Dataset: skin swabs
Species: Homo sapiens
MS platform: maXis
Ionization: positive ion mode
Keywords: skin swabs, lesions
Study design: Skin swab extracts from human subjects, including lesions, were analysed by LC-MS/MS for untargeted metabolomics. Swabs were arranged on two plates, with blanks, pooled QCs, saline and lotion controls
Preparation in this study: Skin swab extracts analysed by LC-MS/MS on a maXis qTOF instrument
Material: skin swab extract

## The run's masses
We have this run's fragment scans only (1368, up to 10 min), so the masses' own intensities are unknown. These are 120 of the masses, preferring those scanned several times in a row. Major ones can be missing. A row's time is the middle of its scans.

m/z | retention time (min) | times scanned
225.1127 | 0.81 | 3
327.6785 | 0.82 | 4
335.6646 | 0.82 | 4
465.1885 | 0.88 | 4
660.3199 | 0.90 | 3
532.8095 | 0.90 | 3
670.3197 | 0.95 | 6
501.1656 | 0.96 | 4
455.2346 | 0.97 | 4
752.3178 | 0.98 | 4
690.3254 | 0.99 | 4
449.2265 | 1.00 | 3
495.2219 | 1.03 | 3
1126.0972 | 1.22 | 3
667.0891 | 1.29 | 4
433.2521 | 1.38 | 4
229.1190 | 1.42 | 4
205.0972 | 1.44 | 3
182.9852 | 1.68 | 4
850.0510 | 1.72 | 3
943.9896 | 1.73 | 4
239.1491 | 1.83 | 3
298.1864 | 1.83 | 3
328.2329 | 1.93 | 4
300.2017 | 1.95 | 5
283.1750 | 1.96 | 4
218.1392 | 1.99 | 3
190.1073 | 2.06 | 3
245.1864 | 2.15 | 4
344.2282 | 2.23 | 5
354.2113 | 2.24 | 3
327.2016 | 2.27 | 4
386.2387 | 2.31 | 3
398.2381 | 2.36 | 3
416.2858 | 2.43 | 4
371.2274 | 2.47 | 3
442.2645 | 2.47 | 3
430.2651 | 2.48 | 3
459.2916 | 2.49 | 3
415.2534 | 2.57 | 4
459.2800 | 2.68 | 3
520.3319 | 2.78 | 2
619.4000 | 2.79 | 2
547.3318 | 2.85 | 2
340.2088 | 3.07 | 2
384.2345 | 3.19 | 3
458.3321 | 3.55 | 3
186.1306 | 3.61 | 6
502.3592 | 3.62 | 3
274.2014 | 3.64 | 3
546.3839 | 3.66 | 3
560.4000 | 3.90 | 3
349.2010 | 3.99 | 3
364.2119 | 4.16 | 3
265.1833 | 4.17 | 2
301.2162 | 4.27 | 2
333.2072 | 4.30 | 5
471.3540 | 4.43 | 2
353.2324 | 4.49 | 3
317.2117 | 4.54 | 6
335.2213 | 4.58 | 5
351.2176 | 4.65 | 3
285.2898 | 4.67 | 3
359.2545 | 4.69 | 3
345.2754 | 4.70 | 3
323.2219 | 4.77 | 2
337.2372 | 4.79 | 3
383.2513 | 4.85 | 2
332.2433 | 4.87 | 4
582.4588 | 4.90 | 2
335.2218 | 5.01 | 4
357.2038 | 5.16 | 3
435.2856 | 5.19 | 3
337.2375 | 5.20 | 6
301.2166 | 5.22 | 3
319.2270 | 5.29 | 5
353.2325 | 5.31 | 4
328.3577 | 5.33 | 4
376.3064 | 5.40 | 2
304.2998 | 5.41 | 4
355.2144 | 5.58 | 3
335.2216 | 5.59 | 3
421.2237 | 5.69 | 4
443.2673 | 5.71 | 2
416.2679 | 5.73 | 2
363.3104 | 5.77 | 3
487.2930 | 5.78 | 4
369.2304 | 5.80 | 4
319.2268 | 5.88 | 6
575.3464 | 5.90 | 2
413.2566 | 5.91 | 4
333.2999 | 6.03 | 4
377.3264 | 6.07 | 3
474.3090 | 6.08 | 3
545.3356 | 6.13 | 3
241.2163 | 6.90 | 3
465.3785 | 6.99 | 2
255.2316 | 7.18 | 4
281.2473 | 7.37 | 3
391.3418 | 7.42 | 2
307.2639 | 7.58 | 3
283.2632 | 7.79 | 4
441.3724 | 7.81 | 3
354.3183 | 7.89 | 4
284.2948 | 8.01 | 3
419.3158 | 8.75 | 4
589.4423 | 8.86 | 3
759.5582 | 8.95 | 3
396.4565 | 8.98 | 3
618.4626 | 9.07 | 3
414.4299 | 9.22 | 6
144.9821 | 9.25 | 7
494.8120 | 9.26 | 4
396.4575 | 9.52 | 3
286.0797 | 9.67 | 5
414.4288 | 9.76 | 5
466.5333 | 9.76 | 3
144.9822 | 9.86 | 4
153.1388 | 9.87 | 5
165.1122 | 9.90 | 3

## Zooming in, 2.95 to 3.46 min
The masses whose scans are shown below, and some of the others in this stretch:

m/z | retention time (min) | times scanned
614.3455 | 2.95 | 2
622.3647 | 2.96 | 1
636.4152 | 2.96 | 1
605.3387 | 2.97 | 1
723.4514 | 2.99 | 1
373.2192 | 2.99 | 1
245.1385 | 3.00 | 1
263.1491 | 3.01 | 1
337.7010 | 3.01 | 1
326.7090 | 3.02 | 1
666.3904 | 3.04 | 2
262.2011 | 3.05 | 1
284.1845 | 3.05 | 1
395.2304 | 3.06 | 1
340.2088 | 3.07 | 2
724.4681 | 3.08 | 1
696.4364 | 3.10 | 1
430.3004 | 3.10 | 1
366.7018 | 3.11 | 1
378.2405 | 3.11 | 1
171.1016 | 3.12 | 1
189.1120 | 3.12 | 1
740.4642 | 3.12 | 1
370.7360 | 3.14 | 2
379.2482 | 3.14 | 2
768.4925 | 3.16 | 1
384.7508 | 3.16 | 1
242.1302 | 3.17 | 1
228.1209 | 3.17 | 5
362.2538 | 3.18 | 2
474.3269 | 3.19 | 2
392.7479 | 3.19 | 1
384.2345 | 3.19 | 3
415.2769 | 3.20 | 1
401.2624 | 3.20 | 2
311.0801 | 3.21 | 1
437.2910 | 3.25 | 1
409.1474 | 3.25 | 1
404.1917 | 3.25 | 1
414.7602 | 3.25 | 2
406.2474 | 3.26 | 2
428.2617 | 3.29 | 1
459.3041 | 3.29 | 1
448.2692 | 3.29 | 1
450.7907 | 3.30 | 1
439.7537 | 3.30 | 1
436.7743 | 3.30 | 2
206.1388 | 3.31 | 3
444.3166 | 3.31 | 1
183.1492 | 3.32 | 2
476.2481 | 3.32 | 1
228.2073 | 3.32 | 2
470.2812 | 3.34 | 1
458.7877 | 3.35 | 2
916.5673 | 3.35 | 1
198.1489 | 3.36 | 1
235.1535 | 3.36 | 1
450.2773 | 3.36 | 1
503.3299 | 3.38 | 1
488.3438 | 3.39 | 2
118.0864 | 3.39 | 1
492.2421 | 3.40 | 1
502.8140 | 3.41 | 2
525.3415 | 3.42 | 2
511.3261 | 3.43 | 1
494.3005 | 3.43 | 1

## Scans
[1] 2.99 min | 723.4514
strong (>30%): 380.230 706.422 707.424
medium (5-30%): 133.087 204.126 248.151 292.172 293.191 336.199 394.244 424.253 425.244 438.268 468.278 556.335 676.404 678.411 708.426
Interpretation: Losses from the precursor: NH3 to 706.422. Candidate ion formulas, none certain: C37H63N4O10+, score 0.21; C35H64N4NaO10+, score 0.11. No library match.

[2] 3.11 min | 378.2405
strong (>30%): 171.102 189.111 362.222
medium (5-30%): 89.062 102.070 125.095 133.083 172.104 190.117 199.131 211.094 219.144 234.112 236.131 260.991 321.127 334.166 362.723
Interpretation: No confident formula. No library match.

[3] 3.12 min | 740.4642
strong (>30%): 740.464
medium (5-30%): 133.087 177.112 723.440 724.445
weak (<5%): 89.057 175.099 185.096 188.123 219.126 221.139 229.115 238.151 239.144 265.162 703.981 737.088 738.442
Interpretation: Ion formula C32H70NO17+; adduct and structure open. (p = 0.99).
Fragment ions: 740.464 = precursor; 723.440 = C32H67O17+ (NH3 lost); 265.162 = C12H25O6+; 239.144 = C17H19O+; 221.139 = C10H21O5+; 185.096 = C13H13O+; 177.112 = C8H17O4+; 133.087 = C6H13O3+

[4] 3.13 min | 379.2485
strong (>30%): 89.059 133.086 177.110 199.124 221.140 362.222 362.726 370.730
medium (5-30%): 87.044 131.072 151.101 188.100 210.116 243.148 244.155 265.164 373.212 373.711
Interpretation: Losses from the precursor: NH3 to 362.222. Low-mass fragments fit 89.059 C4H9O2+, 87.044 C4H7O2+. Often a marker: 89.059 (polyethylene glycol unit); isomers are possible. No confident formula. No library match.

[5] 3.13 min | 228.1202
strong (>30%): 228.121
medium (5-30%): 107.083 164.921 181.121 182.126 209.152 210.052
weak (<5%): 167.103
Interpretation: Best ion formula, uncertain: C11H18NO4+. A better scan would help confirm this.

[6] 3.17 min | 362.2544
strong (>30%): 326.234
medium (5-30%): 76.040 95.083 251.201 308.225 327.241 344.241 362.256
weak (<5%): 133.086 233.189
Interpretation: C18H36NO6+; most likely C18H35NO6 as [M+H]+. No structure assigned. (p = 0.95). Class: Carboxylic acids and derivatives.
Fragment ions: 362.256 = precursor; 344.241 = C18H34NO5+ (H2O lost); 326.234 = C18H32NO4+ (2 H2O lost); 308.225 = C18H30NO3+ (3 H2O lost); 251.201 = C16H27O2+; 233.189 = C16H25O+; 133.086 = C6H13O3+; 76.040 = C2H6NO2+
Chance of each structure for C18H35NO6 [M+H]+: 0.17 O=C(O)CNC(=O)CCCCCCCC(O)C(O)CCCCCCO (in silico); 0.83 something else

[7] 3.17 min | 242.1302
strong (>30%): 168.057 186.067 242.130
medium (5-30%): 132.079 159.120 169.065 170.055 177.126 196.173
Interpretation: [M+H]+ of C13H20ClNO: threo-Dihydrobupropion, CC(NC(C)(C)C)C(O)c1cccc(Cl)c1. (p = 0.93). Class: Benzene and substituted derivatives.
Fragment ions: 242.130 = precursor; 186.067 = C9H13ClNO+ (C4H8 lost); 177.126 = C12H17O+ (CH4ClN lost); 168.057 = C9H11ClN+ (C4H10O lost); 132.079 = C9H10N+
Chance of each structure for C13H20ClNO [M+H]+: 0.93 threo-Dihydrobupropion, CC(NC(C)(C)C)C(O)c1cccc(Cl)c1; 0.07 something else

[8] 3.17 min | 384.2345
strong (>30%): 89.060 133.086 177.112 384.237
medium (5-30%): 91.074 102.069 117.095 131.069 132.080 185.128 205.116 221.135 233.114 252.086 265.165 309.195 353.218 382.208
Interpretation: Appears at about the same time as scan 6, and together they fit one molecule, C18H35NO6, as [M+H]+ there and [M+Na]+ here. The ion is then C18H35NNaO6+.
Fragment ions: 384.237 = precursor; 265.165 = C12H25O6+ (C6H10NNa lost); 177.112 = C8H17O4+; 133.086 = C6H13O3+; 132.080 = C9H10N+; 131.069 = C6H11O3+; 91.074 = C4H11O2+; 89.060 = C4H9O2+

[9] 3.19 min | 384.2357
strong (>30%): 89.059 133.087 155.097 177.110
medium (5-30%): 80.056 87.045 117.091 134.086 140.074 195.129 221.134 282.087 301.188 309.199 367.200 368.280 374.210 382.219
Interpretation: Comes out with scan 6, and the two masses fit one molecule, C18H35NO6, as [M+H]+ there and [M+Na]+ here. Going by this scan only: Low-mass fragments fit 89.059 C4H9O2+, 87.045 C4H7O2+. Often a marker: 89.059 (polyethylene glycol unit); isomers are possible. No confident formula. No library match.

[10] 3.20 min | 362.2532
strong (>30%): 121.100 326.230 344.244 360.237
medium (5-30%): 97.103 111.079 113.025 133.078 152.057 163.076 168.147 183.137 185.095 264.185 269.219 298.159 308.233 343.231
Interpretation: Best ion formula, uncertain: C18H36NO6+. (p = 0.58).
Fragment ions: 344.244 = C18H34NO5+ (H2O lost); 326.230 = C18H32NO4+ (2 H2O lost); 185.095 = C13H13O+; 183.137 = C11H19O2+ (C7H17NO4 lost); 163.076 = C10H11O2+; 121.100 = C9H13+; 111.079 = C7H11O+; 97.103 = C7H13+

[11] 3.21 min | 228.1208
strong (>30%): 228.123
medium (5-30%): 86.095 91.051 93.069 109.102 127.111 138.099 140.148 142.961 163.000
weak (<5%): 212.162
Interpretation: Best ion formula, uncertain: C11H18NO4+. A better scan would help confirm this.

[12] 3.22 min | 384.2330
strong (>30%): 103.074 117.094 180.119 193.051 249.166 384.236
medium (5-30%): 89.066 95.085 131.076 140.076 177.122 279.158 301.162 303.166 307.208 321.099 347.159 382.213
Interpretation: Elutes with scan 6, and the two masses fit one molecule, C18H35NO6, as [M+H]+ there and [M+Na]+ here. That would make the ion C18H35NNaO6+.

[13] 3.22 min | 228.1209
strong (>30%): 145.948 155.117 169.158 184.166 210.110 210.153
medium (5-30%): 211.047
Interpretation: Best ion formula, uncertain: C11H18NO4+. A better scan would help confirm this.

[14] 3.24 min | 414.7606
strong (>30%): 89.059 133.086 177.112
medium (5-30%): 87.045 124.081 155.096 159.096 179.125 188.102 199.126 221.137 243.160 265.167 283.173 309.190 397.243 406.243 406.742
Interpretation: Low-mass fragments fit 89.059 C4H9O2+, 87.045 C4H7O2+. Often a marker: 89.059 (polyethylene glycol unit); isomers are possible. No confident formula. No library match.

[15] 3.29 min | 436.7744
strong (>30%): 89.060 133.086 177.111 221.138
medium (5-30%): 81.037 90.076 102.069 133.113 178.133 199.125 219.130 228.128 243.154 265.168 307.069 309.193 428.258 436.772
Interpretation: Low-mass fragments fit 89.060 C4H9O2+. Often a marker: 89.060 (polyethylene glycol unit); isomers are possible. No confident formula. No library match.

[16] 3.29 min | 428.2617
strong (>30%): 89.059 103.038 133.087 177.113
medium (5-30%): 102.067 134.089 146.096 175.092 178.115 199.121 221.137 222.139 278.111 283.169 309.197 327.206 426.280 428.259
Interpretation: Low-mass fragments fit 103.038 C4H7O3+, 89.059 C4H9O2+. Often a marker: 89.059 (polyethylene glycol unit); isomers are possible. No confident formula. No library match.

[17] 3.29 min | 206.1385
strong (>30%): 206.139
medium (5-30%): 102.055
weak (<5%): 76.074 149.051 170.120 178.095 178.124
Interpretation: [M+H]+ of C9H19NO4; a weak lead is Dexpanthenol, CC(C)(CO)C(O)C(=O)NCCCO or something close to it.

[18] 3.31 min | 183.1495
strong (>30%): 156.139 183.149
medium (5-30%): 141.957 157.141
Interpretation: C10H19N2O+; most likely C10H18N2O as [M+H]+. No structure assigned. A better scan would help confirm this. (p = 0.91).
Fragment ions: 183.149 = precursor; 156.139 = C9H18NO+ (HCN lost)

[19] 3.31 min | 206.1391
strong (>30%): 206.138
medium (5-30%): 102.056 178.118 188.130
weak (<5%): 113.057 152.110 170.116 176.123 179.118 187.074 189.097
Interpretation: [M+H]+ of C9H19NO4; best candidate, uncertain: Dexpanthenol, CC(C)(CO)C(O)C(=O)NCCCO. (p = 0.61).
Fragment ions: 206.138 = precursor; 188.130 = C9H18NO3+ (H2O lost); 170.116 = C9H16NO2+ (2 H2O lost); 102.056 = C4H8NO2+ (C5H12O2 lost)
Chance of each structure for C9H19NO4 [M+H]+: 0.61 Dexpanthenol, CC(C)(CO)C(O)C(=O)NCCCO; 0.04 2-propylazepane-3,4,5,6-tetrol, CCCC1NCC(O)C(O)C(O)C1O; 0.04 2-(hydroxymethyl)-6-propylpiperidine-3,4,5-triol, CCCC1NC(CO)C(O)C(O)C1O; 0.31 something else

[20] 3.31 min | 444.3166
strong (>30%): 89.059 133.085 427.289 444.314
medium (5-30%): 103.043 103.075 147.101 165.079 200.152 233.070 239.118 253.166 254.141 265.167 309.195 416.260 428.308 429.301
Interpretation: Losses from the precursor: NH3 to 427.289. Low-mass fragments fit 89.059 C4H9O2+. Often a marker: 89.059 (polyethylene glycol unit); isomers are possible. No confident formula. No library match.

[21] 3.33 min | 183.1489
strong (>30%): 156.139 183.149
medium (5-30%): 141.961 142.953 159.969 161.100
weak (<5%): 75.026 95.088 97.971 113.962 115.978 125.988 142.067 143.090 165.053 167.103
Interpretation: C10H19N2O+; most likely C10H18N2O as [M+H]+. No structure assigned. A better scan would help confirm this. (p = 0.82).
Fragment ions: 183.149 = precursor; 156.139 = C9H18NO+ (HCN lost)

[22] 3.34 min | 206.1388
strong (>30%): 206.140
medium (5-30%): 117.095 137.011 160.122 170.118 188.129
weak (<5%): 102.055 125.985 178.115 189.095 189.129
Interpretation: [M+H]+ of C9H19NO4; best candidate, uncertain: Dexpanthenol, CC(C)(CO)C(O)C(=O)NCCCO.

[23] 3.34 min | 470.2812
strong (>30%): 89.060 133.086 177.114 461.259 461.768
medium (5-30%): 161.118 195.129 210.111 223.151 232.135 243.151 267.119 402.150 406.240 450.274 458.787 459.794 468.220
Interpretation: Losses from the precursor: HF to 450.274. Low-mass fragments fit 89.060 C4H9O2+. Often a marker: 89.060 (polyethylene glycol unit); isomers are possible. No confident formula. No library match.

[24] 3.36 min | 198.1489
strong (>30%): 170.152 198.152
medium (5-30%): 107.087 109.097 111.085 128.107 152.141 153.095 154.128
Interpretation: Losses from the precursor: C3H9NO2 to 107.087. Low-mass fragments fit 107.087 C8H11+. No confident formula. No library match.

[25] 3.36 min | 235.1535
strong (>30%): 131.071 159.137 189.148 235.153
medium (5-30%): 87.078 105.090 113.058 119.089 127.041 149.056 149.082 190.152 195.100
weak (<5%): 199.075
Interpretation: C11H23O5+; most likely C11H22O5 as [M+H]+. No structure assigned. (p = 0.93).
Fragment ions: 235.153 = precursor; 189.148 = C10H21O3+ (CH2O2 lost); 159.137 = C9H19O2+ (C2H4O3 lost); 149.082 = C6H13O4+ (C5H10O lost); 131.071 = C6H11O3+ (C5H12O2 lost); 113.058 = C6H9O2+; 105.090 = C5H13O2+ (C6H10O3 lost)

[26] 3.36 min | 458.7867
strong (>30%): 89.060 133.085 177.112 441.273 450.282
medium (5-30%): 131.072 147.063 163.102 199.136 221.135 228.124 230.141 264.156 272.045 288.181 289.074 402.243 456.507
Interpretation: Low-mass fragments fit 89.060 C4H9O2+. Often a marker: 89.060 (polyethylene glycol unit); isomers are possible. No confident formula. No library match.

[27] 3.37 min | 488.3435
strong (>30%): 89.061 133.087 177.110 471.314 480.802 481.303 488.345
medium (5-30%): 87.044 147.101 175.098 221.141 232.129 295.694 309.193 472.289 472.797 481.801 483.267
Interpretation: Losses from the precursor: NH3 to 471.314. Low-mass fragments fit 89.061 C4H9O2+, 87.044 C4H7O2+. Often a marker: 89.061 (polyethylene glycol unit); isomers are possible. No confident formula. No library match.

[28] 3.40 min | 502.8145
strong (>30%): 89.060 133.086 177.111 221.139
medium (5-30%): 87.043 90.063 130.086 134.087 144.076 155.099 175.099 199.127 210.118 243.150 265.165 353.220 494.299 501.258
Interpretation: Low-mass fragments fit 89.060 C4H9O2+, 87.043 C4H7O2+. Often a marker: 89.060 (polyethylene glycol unit); isomers are possible. No confident formula. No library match.

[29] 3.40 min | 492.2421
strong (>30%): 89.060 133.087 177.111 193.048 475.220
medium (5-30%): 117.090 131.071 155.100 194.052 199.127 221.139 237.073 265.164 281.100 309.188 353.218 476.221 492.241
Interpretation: Best ion formula, uncertain: C22H38NO11+. (p = 0.56).
Fragment ions: 492.241 = precursor; 475.220 = C22H35O11+ (NH3 lost); 353.218 = C16H33O8+ (C6H5NO3 lost); 265.164 = C12H25O6+; 237.073 = C12H13O5+; 221.139 = C10H21O5+; 193.048 = C10H9O4+; 177.111 = C8H17O4+; 133.087 = C6H13O3+; 131.071 = C6H11O3+; 117.090 = C6H13O2+; 89.060 = C4H9O2+
Chance of each structure for C22H34O11 [M+NH4]+: 0.12 O=C(O)c1ccccc1C(=O)OCCOCCOCCOCCOCCOCCOCCO (in silico); 0.88 something else

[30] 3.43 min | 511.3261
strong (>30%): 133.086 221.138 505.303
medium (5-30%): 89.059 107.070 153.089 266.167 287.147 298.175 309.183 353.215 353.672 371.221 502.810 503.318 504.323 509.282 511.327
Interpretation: Low-mass fragments fit 107.070 C4H11O3+, 89.059 C4H9O2+. Often a marker: 89.059 (polyethylene glycol unit); isomers are possible. No confident formula. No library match.

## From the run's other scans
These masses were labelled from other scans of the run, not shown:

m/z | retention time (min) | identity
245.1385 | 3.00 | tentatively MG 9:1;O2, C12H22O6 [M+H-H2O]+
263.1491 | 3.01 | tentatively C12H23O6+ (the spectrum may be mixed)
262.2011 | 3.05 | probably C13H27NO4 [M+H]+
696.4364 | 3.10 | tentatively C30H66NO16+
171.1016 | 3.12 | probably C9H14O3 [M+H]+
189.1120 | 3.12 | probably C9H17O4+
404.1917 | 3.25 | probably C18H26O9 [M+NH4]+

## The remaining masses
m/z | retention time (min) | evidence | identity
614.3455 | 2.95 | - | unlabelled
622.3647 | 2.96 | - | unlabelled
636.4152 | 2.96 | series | likely a PEG-type polymer or detergent, one of a series 44.026 Da apart in neutral mass
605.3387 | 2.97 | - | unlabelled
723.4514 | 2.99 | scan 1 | unlabelled
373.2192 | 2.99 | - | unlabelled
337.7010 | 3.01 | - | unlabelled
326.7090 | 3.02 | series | likely a PEG-type polymer or detergent, one of a series 44.026 Da apart in neutral mass
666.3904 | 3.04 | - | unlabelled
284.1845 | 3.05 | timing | probably [M+Na]+ of the molecule that gives 262.2011 (C13H27NO4)
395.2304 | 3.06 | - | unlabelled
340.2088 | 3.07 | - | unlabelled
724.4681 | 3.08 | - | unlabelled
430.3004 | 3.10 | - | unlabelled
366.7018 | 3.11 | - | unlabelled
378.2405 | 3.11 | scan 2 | unlabelled
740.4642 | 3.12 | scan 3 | C32H70NO17+
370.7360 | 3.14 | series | likely a PEG-type polymer or detergent, one of a series 44.026 Da apart in neutral mass
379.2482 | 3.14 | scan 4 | unlabelled
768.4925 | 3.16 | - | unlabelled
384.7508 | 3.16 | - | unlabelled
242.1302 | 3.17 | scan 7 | threo-Dihydrobupropion, C13H20ClNO [M+H]+
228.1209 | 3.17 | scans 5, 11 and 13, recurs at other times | tentatively C11H18NO4+ (perhaps background, or a peak's tail)
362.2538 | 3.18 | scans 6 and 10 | probably C18H35NO6 [M+H]+
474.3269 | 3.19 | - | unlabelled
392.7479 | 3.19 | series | likely a PEG-type polymer or detergent, one of a series 44.026 Da apart in neutral mass
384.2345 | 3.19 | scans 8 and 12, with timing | probably [M+Na]+ of the molecule that gives 362.2538 (C18H35NO6)
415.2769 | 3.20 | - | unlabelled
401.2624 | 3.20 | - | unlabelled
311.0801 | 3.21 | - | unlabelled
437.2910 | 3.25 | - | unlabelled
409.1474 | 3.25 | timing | probably [M+Na]+ of the molecule that gives 404.1917 (C18H26O9)
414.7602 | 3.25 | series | likely a PEG-type polymer or detergent, one of a series 44.026 Da apart in neutral mass
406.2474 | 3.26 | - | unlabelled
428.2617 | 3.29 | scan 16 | unlabelled
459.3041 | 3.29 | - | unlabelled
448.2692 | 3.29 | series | likely a PEG-type polymer or detergent, one of a series 44.026 Da apart in neutral mass
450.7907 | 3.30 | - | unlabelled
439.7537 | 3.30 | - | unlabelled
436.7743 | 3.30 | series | likely a PEG-type polymer or detergent, one of a series 44.026 Da apart in neutral mass
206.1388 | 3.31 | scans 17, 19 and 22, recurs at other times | tentatively Dexpanthenol or an isomer, C9H19NO4 [M+H]+ (perhaps background, or a peak's tail)
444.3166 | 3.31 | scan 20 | unlabelled
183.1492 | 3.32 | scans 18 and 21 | probably C10H18N2O [M+H]+
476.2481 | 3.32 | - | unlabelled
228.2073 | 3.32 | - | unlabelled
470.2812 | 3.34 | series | likely a PEG-type polymer or detergent, one of a series 44.026 Da apart in neutral mass
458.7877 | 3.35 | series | likely a PEG-type polymer or detergent, one of a series 44.026 Da apart in neutral mass
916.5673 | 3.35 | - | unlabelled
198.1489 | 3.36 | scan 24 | unlabelled
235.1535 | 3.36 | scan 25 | probably C11H22O5 [M+H]+
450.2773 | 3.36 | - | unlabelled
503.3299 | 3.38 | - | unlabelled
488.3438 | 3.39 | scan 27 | unlabelled
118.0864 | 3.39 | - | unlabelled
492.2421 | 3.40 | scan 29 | tentatively C22H38NO11+
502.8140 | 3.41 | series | likely a PEG-type polymer or detergent, one of a series 44.026 Da apart in neutral mass
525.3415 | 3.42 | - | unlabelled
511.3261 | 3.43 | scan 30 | unlabelled
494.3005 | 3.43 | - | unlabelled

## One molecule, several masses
- At 3.05 min, 2 masses probably come from one molecule, C13H27NO4: 262.2011 [M+H]+ and 284.1845 [M+Na]+.
- At 3.18 min, 2 masses probably come from one molecule, C18H35NO6: 362.2538 [M+H]+ and 384.2345 [M+Na]+.
- At 3.25 min, 2 masses probably come from one molecule, C18H26O9: 404.1917 [M+NH4]+ and 409.1474 [M+Na]+.